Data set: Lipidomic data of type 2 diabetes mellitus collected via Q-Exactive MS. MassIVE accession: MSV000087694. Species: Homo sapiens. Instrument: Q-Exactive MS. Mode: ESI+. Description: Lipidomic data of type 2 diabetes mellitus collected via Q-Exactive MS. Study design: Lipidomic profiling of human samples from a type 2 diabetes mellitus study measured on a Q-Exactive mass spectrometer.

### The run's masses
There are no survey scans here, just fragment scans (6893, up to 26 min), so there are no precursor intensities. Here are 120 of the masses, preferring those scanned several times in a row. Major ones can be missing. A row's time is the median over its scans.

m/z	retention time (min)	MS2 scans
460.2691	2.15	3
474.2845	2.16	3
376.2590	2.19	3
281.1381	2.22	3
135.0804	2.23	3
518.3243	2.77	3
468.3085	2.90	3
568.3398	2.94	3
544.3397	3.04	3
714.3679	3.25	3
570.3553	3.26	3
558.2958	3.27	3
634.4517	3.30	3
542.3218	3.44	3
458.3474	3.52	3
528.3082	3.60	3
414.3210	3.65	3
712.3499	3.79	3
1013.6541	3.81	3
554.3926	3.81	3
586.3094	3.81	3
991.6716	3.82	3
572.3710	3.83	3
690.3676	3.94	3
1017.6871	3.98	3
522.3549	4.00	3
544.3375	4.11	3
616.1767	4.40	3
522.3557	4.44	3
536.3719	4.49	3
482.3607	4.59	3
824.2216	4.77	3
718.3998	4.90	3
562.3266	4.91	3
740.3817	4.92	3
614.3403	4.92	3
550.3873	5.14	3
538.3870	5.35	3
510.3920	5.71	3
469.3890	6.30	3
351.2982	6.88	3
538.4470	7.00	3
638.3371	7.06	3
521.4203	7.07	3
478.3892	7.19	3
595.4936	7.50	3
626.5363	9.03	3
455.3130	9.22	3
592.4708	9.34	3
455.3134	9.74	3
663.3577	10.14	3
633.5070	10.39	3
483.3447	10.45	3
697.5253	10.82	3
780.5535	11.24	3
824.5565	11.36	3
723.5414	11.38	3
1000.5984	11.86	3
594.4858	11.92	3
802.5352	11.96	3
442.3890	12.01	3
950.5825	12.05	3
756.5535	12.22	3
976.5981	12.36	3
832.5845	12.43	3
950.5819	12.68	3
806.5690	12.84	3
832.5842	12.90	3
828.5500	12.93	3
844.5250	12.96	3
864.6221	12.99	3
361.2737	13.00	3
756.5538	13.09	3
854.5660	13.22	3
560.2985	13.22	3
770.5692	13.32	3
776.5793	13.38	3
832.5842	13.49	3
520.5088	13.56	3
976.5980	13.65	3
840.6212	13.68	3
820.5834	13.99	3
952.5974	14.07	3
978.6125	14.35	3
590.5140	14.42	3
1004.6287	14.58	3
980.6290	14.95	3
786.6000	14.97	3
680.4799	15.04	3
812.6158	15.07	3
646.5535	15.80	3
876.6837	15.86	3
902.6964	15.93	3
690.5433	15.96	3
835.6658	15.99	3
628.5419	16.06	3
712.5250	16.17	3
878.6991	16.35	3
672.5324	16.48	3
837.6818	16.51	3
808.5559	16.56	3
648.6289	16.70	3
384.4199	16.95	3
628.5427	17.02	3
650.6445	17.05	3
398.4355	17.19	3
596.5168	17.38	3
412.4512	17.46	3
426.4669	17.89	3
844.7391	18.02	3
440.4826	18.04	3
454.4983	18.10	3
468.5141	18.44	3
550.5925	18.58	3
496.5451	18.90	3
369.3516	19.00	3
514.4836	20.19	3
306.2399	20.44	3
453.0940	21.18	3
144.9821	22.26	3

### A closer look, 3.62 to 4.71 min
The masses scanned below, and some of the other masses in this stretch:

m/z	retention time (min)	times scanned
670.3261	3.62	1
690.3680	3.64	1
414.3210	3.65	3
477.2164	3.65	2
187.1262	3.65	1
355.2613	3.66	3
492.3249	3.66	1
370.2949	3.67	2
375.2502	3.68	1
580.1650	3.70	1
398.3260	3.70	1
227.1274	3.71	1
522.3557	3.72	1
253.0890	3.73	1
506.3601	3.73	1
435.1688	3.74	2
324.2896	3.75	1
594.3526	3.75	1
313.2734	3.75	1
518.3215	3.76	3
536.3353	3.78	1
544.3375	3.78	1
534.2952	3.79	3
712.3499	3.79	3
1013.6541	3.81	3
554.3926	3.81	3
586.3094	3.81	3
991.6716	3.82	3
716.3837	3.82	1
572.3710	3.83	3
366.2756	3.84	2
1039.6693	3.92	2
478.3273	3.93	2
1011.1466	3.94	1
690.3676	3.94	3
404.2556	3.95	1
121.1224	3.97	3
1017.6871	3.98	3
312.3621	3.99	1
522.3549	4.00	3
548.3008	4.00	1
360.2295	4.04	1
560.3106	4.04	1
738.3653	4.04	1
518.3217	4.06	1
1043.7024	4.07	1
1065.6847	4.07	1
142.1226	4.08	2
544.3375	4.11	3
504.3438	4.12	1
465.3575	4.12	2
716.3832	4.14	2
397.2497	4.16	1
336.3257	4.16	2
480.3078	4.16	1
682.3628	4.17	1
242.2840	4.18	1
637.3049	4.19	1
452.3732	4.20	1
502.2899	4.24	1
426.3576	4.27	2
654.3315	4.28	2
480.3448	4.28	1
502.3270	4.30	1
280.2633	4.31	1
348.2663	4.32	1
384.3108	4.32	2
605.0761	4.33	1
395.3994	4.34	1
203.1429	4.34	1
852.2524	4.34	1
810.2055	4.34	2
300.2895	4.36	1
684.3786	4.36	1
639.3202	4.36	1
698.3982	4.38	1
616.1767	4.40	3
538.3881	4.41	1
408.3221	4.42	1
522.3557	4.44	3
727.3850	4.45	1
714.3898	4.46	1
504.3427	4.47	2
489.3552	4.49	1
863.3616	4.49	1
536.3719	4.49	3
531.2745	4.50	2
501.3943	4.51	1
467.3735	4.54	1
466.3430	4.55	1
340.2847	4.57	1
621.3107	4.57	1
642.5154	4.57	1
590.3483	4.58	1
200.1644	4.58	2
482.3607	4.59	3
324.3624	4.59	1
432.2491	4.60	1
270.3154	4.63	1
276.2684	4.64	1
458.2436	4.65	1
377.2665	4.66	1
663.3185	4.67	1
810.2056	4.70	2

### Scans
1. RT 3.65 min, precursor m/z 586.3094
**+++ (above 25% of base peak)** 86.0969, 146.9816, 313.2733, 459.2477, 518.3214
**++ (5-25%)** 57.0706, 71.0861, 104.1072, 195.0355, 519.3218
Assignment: Fragments with one fitting formula: 104.1072 C5H14NO+, 86.0969 C5H12N+, 71.0861 C5H11+, 57.0706 C4H9+.

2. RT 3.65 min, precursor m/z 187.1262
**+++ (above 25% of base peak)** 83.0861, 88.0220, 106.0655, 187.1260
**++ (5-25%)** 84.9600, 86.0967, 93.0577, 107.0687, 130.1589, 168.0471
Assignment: Tentatively 3-cyclohexyl-1,1-dimethylthiourea, CN(C)C(=S)NC1CCCCC1 or a related isomer (C9H18N2S, [M+H]+).
Candidates for C9H18N2S [M+H]+, with the chance of each:
- 3-cyclohexyl-1,1-dimethylthiourea, CN(C)C(=S)NC1CCCCC1 0.36
- not listed 0.64

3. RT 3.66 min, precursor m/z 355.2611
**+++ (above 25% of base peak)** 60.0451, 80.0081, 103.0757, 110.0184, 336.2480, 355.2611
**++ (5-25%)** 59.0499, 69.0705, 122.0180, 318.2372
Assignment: Fragments with one fitting formula: 103.0757 C5H11O2+, 69.0705 C5H9+, 60.0451 C2H6NO+, 59.0499 C3H7O+.

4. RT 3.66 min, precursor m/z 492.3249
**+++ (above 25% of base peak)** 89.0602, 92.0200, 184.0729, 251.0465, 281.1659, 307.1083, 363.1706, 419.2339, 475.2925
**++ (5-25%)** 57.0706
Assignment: Composition C28H47NO4P+; not identified further. A better scan would help confirm this.

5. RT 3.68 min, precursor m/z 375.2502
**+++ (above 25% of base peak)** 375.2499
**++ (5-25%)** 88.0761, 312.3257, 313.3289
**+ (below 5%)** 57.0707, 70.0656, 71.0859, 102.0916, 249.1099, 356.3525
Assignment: Fragments with one fitting formula: 102.0916 C5H12NO+, 88.0761 C4H10NO+, 71.0859 C5H11+, 70.0656 C4H8N+.

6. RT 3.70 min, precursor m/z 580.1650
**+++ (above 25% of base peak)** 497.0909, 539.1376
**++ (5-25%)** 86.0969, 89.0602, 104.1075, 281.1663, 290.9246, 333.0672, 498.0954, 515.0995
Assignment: Fragments with one fitting formula: 104.1075 C5H14NO+, 89.0602 C4H9O2+, 86.0969 C5H12N+.

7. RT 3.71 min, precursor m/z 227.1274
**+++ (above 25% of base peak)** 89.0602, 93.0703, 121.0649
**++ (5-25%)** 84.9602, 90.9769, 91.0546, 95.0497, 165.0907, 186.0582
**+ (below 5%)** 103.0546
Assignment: Fragments: 165.0907 C10H13O2+, 121.0649 C8H9O+, 95.0497 C6H7O+, 93.0703 C7H9+, 91.0546 C7H7+, 89.0602 C4H9O2+. Composition C12H19O4+; not identified further. Class: Phenol ethers. May be an in-source fragment.

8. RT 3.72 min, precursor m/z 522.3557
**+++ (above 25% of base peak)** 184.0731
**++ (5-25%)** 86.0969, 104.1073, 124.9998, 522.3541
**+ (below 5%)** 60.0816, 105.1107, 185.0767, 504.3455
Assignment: [M+H]+ of LPC 18:1, C26H52NO7P (rule-based lipid annotation). The chain is known only by its carbons and double bonds.

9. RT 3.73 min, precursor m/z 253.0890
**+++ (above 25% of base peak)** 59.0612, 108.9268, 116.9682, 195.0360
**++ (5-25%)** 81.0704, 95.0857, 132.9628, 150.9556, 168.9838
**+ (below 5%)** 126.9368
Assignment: Fragments with one fitting formula: 95.0857 C7H11+, 81.0704 C6H9+.

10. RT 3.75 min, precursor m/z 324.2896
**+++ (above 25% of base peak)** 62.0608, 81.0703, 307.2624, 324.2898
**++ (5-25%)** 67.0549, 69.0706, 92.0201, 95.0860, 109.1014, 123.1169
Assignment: Assigned ions: 95.0860 C7H11+, 81.0703 C6H9+, 62.0608 C2H8NO+. Level 3: NAE 18:2 | C20H37NO2 | [M+H]+.

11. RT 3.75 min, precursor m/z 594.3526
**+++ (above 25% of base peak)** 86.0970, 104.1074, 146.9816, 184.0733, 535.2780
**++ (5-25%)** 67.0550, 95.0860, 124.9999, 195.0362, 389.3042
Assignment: A weak lead: LPC 22:4, C30H54NO7P, [M+Na]+.

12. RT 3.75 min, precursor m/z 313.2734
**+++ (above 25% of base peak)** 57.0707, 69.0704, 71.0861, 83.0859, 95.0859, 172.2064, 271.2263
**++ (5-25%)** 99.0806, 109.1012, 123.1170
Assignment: C19H37O3+; most likely C19H36O3 as [M+H]+. No structure assigned.

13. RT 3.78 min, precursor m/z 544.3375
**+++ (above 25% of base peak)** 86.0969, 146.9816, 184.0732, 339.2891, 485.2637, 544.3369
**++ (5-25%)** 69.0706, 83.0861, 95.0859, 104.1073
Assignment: Appears at about the same time as scan 8, and the two masses fit one molecule, C26H52NO7P, as [M+H]+ there and [M+Na]+ here. So this ion is probably C26H52NNaO7P+.

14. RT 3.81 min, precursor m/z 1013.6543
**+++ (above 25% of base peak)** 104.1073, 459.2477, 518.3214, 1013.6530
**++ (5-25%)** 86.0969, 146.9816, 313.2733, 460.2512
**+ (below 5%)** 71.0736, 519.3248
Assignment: Composition C48H100N2NaO14P2+; not identified further. Class: Glycerophospholipids.

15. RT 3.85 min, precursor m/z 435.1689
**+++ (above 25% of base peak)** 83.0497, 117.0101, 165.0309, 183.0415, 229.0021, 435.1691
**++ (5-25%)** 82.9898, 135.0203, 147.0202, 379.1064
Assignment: Peaks explained: 165.0309 C5H10O4P+, 147.0202 C5H8O3P+, 83.0497 C5H7O+, 82.9898 H4O3P+. C19H33O7P2+; most likely C19H32O7P2 as [M+H]+. No structure assigned. Class: Benzene and substituted derivatives.
Candidates for C19H32O7P2 [M+H]+, with the chance of each:
- CC(C)(C)c1ccc(OP2OCC(CO)(COP(O)O)CO2)c(C(C)(C)C)c1 (in silico) 0.20
- not listed 0.80

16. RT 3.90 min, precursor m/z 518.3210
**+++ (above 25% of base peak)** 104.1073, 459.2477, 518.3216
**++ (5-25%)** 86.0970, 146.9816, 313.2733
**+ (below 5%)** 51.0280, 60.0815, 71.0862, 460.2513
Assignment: C24H50NO7P, seen as [M+Na]+: LPC 16:0. Class: lysophosphatidylcholine.

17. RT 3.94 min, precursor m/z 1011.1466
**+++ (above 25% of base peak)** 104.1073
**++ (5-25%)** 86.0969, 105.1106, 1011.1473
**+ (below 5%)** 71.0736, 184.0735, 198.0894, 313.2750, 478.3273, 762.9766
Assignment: Fragments with one fitting formula: 104.1073 C5H14NO+, 86.0969 C5H12N+.

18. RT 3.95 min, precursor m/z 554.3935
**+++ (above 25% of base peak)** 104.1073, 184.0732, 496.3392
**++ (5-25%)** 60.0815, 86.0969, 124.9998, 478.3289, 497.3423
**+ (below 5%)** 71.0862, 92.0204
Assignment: C26H57N3O7P+; most likely C26H53N2O7P as [M+NH4]+. No structure assigned.

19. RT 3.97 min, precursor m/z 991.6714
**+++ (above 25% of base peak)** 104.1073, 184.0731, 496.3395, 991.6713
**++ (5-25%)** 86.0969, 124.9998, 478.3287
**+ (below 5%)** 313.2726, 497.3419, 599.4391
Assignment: Appears at about the same time as scan 16, and the two masses fit one molecule, C24H50NO7P, as [M+Na]+ there and [2M+H]+ here. That would make the ion C48H101N2O14P2+.

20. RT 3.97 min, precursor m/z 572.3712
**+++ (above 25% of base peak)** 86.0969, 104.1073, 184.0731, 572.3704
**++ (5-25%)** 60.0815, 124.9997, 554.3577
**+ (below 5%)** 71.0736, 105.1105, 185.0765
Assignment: This mass peaks at the same time as that of scan 11, and the two masses fit one molecule, C30H54NO7P, as [M+Na]+ there and [M+H]+ here. Lipid: LPC 22:4 (C30H54NO7P, [M+H]+).

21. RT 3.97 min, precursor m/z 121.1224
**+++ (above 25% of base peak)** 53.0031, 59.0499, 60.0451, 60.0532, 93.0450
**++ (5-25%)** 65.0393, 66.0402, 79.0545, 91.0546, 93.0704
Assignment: No confident match or formula.

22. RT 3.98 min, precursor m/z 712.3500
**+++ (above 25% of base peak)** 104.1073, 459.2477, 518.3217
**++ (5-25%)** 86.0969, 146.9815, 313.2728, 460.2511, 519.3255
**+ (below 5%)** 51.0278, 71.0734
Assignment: Fragments with one fitting formula: 104.1073 C5H14NO+, 86.0969 C5H12N+.

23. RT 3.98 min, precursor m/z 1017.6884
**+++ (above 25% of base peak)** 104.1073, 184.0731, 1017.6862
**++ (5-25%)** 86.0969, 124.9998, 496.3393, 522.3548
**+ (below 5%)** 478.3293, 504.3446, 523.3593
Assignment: Fragments with one fitting formula: 104.1073 C5H14NO+, 86.0969 C5H12N+.

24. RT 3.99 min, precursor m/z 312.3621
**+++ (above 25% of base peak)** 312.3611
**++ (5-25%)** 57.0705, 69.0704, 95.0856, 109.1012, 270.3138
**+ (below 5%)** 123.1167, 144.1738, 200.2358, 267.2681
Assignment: Fragments with one fitting formula: 109.1012 C8H13+, 95.0856 C7H11+, 69.0704 C5H9+, 57.0705 C4H9+.

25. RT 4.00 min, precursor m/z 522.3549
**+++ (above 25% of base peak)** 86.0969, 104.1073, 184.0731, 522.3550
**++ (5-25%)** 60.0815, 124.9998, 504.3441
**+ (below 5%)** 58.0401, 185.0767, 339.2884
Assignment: LPC 18:1, C26H52NO7P, [M+H]+; lysophosphatidylcholine by its class-specific fragments. The chain is known only by its carbons and double bonds.

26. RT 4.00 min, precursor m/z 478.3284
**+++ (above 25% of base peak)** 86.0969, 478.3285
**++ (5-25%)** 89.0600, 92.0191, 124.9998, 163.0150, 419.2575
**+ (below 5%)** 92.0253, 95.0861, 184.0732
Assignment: Likely the lipid LPC 16:0 (C24H50NO7P, [M+H-H2O]+).

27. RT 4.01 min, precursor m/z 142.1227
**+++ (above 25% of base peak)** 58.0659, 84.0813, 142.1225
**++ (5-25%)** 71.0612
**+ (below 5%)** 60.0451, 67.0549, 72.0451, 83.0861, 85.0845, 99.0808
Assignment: C8H16NO+; most likely C8H15NO as [M+H]+. No structure assigned.

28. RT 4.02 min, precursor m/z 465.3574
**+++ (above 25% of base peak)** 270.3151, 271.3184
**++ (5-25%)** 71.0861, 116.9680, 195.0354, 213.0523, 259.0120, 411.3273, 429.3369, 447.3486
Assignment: Best ion formula, uncertain: C28H49O5+. A better scan would help confirm this.

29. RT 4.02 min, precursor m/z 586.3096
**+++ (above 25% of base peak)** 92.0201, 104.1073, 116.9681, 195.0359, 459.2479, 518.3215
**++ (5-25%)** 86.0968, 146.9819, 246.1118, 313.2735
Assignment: Fragments with one fitting formula: 104.1073 C5H14NO+, 86.0968 C5H12N+.

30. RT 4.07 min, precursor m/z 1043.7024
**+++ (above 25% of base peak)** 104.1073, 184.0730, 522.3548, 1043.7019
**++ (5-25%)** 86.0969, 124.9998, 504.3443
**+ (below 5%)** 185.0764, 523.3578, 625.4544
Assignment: Elutes with scan 25, and the two masses fit one molecule, C26H52NO7P, as [M+H]+ there and [2M+H]+ here. So this ion is probably C52H105N2O14P2+.

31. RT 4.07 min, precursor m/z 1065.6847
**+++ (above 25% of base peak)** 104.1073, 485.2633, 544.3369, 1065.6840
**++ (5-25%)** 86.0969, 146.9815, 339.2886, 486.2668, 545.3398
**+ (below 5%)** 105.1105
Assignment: Appears at about the same time as scan 25, and the two masses fit one molecule, C26H52NO7P, as [M+H]+ there and [2M+Na]+ here. That would make the ion C52H104N2NaO14P2+.

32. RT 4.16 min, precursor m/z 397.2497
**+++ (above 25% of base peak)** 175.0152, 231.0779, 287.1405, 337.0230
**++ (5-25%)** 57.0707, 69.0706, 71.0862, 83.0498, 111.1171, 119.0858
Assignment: Fragments with one fitting formula: 119.0858 C9H11+, 111.1171 C8H15+, 83.0498 C5H7O+, 71.0862 C5H11+, 69.0706 C5H9+.

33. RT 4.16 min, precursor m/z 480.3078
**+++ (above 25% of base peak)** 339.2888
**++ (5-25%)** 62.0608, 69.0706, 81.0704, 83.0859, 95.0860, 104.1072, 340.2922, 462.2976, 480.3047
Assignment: [M+H]+ of LPE 18:1, C23H46NO7P (rule-based lipid annotation). Double-bond position and branching are not determined.

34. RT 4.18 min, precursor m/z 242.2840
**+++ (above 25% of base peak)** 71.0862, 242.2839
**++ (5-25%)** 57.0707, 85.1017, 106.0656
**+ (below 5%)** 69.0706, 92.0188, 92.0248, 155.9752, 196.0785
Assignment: Composition C16H36N+; not identified further. Class: Organonitrogen compounds.

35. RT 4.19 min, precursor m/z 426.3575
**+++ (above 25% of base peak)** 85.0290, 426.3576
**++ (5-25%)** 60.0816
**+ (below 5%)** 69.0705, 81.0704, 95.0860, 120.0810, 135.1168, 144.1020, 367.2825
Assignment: Assigned product ions: 144.1020 C7H14NO2+, 85.0290 C4H5O2+, 60.0816 C3H10N+. Composition C25H48NO4+; not identified further.

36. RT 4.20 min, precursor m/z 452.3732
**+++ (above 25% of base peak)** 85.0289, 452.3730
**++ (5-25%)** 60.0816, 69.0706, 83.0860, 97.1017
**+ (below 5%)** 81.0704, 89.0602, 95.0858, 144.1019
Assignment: Composition C27H50NO4+; not identified further. Class: Fatty Acyls.

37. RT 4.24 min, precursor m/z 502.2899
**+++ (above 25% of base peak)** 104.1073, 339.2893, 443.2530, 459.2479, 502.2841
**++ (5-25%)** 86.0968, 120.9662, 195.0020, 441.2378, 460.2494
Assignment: Comes out with scan 33, and together they fit one molecule, C23H46NO7P, as [M+H]+ there and [M+Na]+ here. Assigned ions: 459.2479 C21H41NaO7P+, 441.2378 C21H39NaO6P+, 339.2893 C21H39O3+. [M+Na]+ of C23H46NO7P. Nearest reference: LPE 18:1; the fit is partial.

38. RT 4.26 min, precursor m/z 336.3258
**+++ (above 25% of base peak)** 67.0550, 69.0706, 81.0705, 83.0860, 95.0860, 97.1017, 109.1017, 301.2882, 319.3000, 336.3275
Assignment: Composition C22H42NO+; not identified further.

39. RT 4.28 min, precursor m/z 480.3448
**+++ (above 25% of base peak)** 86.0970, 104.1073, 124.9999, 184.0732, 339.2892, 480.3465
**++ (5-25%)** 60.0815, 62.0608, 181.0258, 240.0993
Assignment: Assigned ions: 104.1073 C5H14NO+, 86.0970 C5H12N+. C24H51NO6P+; most likely C24H50NO6P as [M+H]+. No structure assigned. Class: Glycerophospholipids.

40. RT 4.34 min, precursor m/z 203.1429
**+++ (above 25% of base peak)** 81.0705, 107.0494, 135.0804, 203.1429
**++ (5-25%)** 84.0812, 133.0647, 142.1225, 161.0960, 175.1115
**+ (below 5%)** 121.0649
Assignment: Composition C14H19O+; not identified further. Class: Phenol ethers.

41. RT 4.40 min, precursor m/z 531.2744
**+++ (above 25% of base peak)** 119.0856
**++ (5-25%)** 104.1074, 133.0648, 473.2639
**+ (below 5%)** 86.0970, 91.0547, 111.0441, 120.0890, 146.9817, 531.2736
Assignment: Fragments with one fitting formula: 119.0856 C9H11+, 104.1074 C5H14NO+.

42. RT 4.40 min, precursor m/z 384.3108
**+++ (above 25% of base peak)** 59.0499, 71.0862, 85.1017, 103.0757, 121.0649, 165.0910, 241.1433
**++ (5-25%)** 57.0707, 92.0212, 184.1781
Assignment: C22H42NO4+; most likely C22H38O4 as [M+NH4]+. No structure assigned.
Candidates for C22H38O4 [M+NH4]+, with the chance of each:
- CCCCCCC(C)(C)c1ccc(OCCOCCOCCOC)cc1 (in silico) 0.13
- not listed 0.87

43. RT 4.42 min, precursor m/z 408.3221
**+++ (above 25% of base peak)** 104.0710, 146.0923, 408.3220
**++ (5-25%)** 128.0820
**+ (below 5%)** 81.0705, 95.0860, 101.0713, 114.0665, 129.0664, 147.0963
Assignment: C23H42N3O3+; most likely C23H41N3O3 as [M+H]+. No structure assigned.
Candidates for C23H41N3O3 [M+H]+, with the chance of each:
- CCCCCC=CCC=CCCCCCCCC(=O)NC(=N)N(C)CC(=O)OC (in silico) 0.20
- not listed 0.80

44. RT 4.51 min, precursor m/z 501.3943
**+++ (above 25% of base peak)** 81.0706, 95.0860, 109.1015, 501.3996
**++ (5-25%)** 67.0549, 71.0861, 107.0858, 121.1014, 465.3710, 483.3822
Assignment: Fragments with one fitting formula: 109.1015 C8H13+, 95.0860 C7H11+, 81.0706 C6H9+, 71.0861 C5H11+, 67.0549 C5H7+.

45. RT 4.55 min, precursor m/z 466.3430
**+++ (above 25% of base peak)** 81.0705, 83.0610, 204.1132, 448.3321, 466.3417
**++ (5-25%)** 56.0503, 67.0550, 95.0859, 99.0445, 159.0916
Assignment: Fragments: 448.3321 C29H42N3O+, 204.1132 C11H14N3O+, 83.0610 C4H7N2+. C29H44N3O2+; most likely C29H43N3O2 as [M+H]+. No structure assigned.

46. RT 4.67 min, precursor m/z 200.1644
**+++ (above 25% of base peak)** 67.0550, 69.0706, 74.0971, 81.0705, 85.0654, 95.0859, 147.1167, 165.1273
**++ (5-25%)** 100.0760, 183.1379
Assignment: Peaks explained: 95.0859 C7H11+, 81.0705 C6H9+, 74.0971 C4H12N+. Composition C11H22NO2+; not identified further.

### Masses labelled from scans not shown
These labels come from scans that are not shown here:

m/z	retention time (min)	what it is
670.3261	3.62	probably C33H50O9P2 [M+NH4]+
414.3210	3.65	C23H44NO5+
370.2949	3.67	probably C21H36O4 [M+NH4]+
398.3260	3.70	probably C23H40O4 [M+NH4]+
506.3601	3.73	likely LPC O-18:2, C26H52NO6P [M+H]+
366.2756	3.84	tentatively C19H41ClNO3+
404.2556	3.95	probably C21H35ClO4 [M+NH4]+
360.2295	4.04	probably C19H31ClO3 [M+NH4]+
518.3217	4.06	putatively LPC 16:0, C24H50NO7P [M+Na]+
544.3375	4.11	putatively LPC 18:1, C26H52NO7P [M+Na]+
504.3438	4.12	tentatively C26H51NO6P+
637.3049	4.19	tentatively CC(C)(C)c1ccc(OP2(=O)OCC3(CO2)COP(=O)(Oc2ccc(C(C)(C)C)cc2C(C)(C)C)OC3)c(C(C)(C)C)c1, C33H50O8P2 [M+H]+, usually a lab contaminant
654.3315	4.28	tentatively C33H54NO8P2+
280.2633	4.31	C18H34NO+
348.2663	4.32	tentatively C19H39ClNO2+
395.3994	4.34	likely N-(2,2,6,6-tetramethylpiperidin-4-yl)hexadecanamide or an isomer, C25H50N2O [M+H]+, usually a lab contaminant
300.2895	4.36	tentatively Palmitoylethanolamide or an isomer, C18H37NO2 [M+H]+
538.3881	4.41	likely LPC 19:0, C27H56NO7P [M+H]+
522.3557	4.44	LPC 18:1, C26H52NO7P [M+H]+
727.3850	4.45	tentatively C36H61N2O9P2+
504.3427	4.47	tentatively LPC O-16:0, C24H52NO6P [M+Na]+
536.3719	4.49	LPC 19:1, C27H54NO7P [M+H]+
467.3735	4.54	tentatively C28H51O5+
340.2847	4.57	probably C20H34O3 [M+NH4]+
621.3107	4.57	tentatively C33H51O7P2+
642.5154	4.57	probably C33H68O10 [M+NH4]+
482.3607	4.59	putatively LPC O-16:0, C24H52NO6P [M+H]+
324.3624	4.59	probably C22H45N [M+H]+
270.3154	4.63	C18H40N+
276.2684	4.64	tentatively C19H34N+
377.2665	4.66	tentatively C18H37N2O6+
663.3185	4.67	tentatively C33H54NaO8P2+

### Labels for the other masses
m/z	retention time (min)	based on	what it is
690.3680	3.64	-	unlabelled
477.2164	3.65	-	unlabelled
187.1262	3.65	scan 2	tentatively 3-cyclohexyl-1,1-dimethylthiourea or an isomer, C9H18N2S [M+H]+
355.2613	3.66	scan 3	unlabelled
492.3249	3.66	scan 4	probably C28H47NO4P+
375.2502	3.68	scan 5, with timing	probably [M+Na]+ of the molecule that gives 370.2949 (C21H36O4)
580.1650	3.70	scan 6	unlabelled
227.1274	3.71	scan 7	C12H19O4+
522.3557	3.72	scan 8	LPC 18:1, C26H52NO7P [M+H]+
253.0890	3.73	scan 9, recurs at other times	unlabelled (perhaps background, or a peak's tail)
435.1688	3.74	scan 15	probably C19H32O7P2 [M+H]+
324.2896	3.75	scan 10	NAE 18:2, C20H37NO2 [M+H]+
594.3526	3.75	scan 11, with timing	probably [M+Na]+ of the molecule that gives 572.3710 (LPC 22:4)
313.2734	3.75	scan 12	probably C19H36O3 [M+H]+
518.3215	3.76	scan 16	putatively LPC 16:0, C24H50NO7P [M+Na]+
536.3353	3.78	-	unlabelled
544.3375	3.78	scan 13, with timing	probably [M+Na]+ of the molecule that gives 522.3557 (LPC 18:1)
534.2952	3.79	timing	probably [M+K]+ of the molecule that gives 518.3215 (putatively LPC 16:0)
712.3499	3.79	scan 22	unlabelled
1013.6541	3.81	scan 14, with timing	probably [2M+Na]+ of the molecule that gives 518.3215 (putatively LPC 16:0)
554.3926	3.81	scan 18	probably C26H53N2O7P [M+NH4]+
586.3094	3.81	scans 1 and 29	unlabelled
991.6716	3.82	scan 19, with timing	probably [2M+H]+ of the molecule that gives 518.3215 (putatively LPC 16:0)
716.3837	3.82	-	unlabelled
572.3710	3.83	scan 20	LPC 22:4, C30H54NO7P [M+H]+
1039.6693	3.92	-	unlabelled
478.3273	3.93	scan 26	likely LPC 16:0, C24H50NO7P [M+H-H2O]+
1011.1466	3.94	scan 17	unlabelled
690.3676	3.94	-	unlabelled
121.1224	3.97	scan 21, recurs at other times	unlabelled (perhaps background, or a peak's tail)
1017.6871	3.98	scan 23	unlabelled
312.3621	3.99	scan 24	unlabelled
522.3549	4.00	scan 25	LPC 18:1, C26H52NO7P [M+H]+
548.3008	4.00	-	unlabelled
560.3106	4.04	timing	probably [M+K]+ of the molecule that gives 522.3549 (LPC 18:1)
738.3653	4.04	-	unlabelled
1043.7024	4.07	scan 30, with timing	probably [2M+H]+ of the molecule that gives 522.3549 (LPC 18:1)
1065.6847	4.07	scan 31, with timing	probably [2M+Na]+ of the molecule that gives 522.3549 (LPC 18:1)
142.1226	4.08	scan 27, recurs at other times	probably C8H15NO [M+H]+ (perhaps background, or a peak's tail)
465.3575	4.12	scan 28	tentatively C28H49O5+
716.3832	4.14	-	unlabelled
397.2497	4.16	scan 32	unlabelled
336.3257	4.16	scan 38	C22H42NO+
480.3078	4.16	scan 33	LPE 18:1, C23H46NO7P [M+H]+
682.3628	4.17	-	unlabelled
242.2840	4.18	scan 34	C16H36N+
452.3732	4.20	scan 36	C27H50NO4+
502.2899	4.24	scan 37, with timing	probably [M+Na]+ of the molecule that gives 480.3078 (LPE 18:1)
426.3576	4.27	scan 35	C25H48NO4+
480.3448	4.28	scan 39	probably C24H50NO6P [M+H]+
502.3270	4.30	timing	probably [M+Na]+ of the molecule that gives 480.3448 (C24H50NO6P)
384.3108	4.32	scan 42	probably C22H38O4 [M+NH4]+
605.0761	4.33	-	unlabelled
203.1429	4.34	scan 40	C14H19O+
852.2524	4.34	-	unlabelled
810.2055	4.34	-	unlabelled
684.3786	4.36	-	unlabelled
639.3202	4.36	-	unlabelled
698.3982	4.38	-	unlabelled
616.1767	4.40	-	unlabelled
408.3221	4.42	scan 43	probably C23H41N3O3 [M+H]+
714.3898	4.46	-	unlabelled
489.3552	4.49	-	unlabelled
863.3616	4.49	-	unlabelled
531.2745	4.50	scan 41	unlabelled
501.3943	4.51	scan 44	unlabelled
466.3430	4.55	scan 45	probably C29H43N3O2 [M+H]+
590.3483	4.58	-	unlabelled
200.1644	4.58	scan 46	C11H22NO2+
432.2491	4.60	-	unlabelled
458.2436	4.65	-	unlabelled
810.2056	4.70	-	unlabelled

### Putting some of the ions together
- At 3.67 min, 2 masses probably come from one molecule, C21H36O4: 370.2949 [M+NH4]+ and 375.2502 [M+Na]+.
- At 3.72 min, 2 masses probably come from one molecule, LPC 18:1 (C26H52NO7P): 522.3557 [M+H]+ and 544.3375 [M+Na]+.
- At 3.76 min, 4 masses probably come from one molecule, putatively LPC 16:0 (C24H50NO7P): 518.3215 [M+Na]+, 534.2952 [M+K]+, 991.6716 [2M+H]+ and 1013.6541 [2M+Na]+.
- At 3.83 min, 2 masses probably come from one molecule, LPC 22:4 (C30H54NO7P): 572.3710 [M+H]+ and 594.3526 [M+Na]+.
- At 4.00 min, 4 masses probably come from one molecule, LPC 18:1 (C26H52NO7P): 522.3549 [M+H]+, 560.3106 [M+K]+, 1043.7024 [2M+H]+ and 1065.6847 [2M+Na]+.
- At 4.16 min, 2 masses probably come from one molecule, LPE 18:1 (C23H46NO7P): 480.3078 [M+H]+ and 502.2899 [M+Na]+.
- At 4.28 min, 2 masses probably come from one molecule, C24H50NO6P: 480.3448 [M+H]+ and 502.3270 [M+Na]+.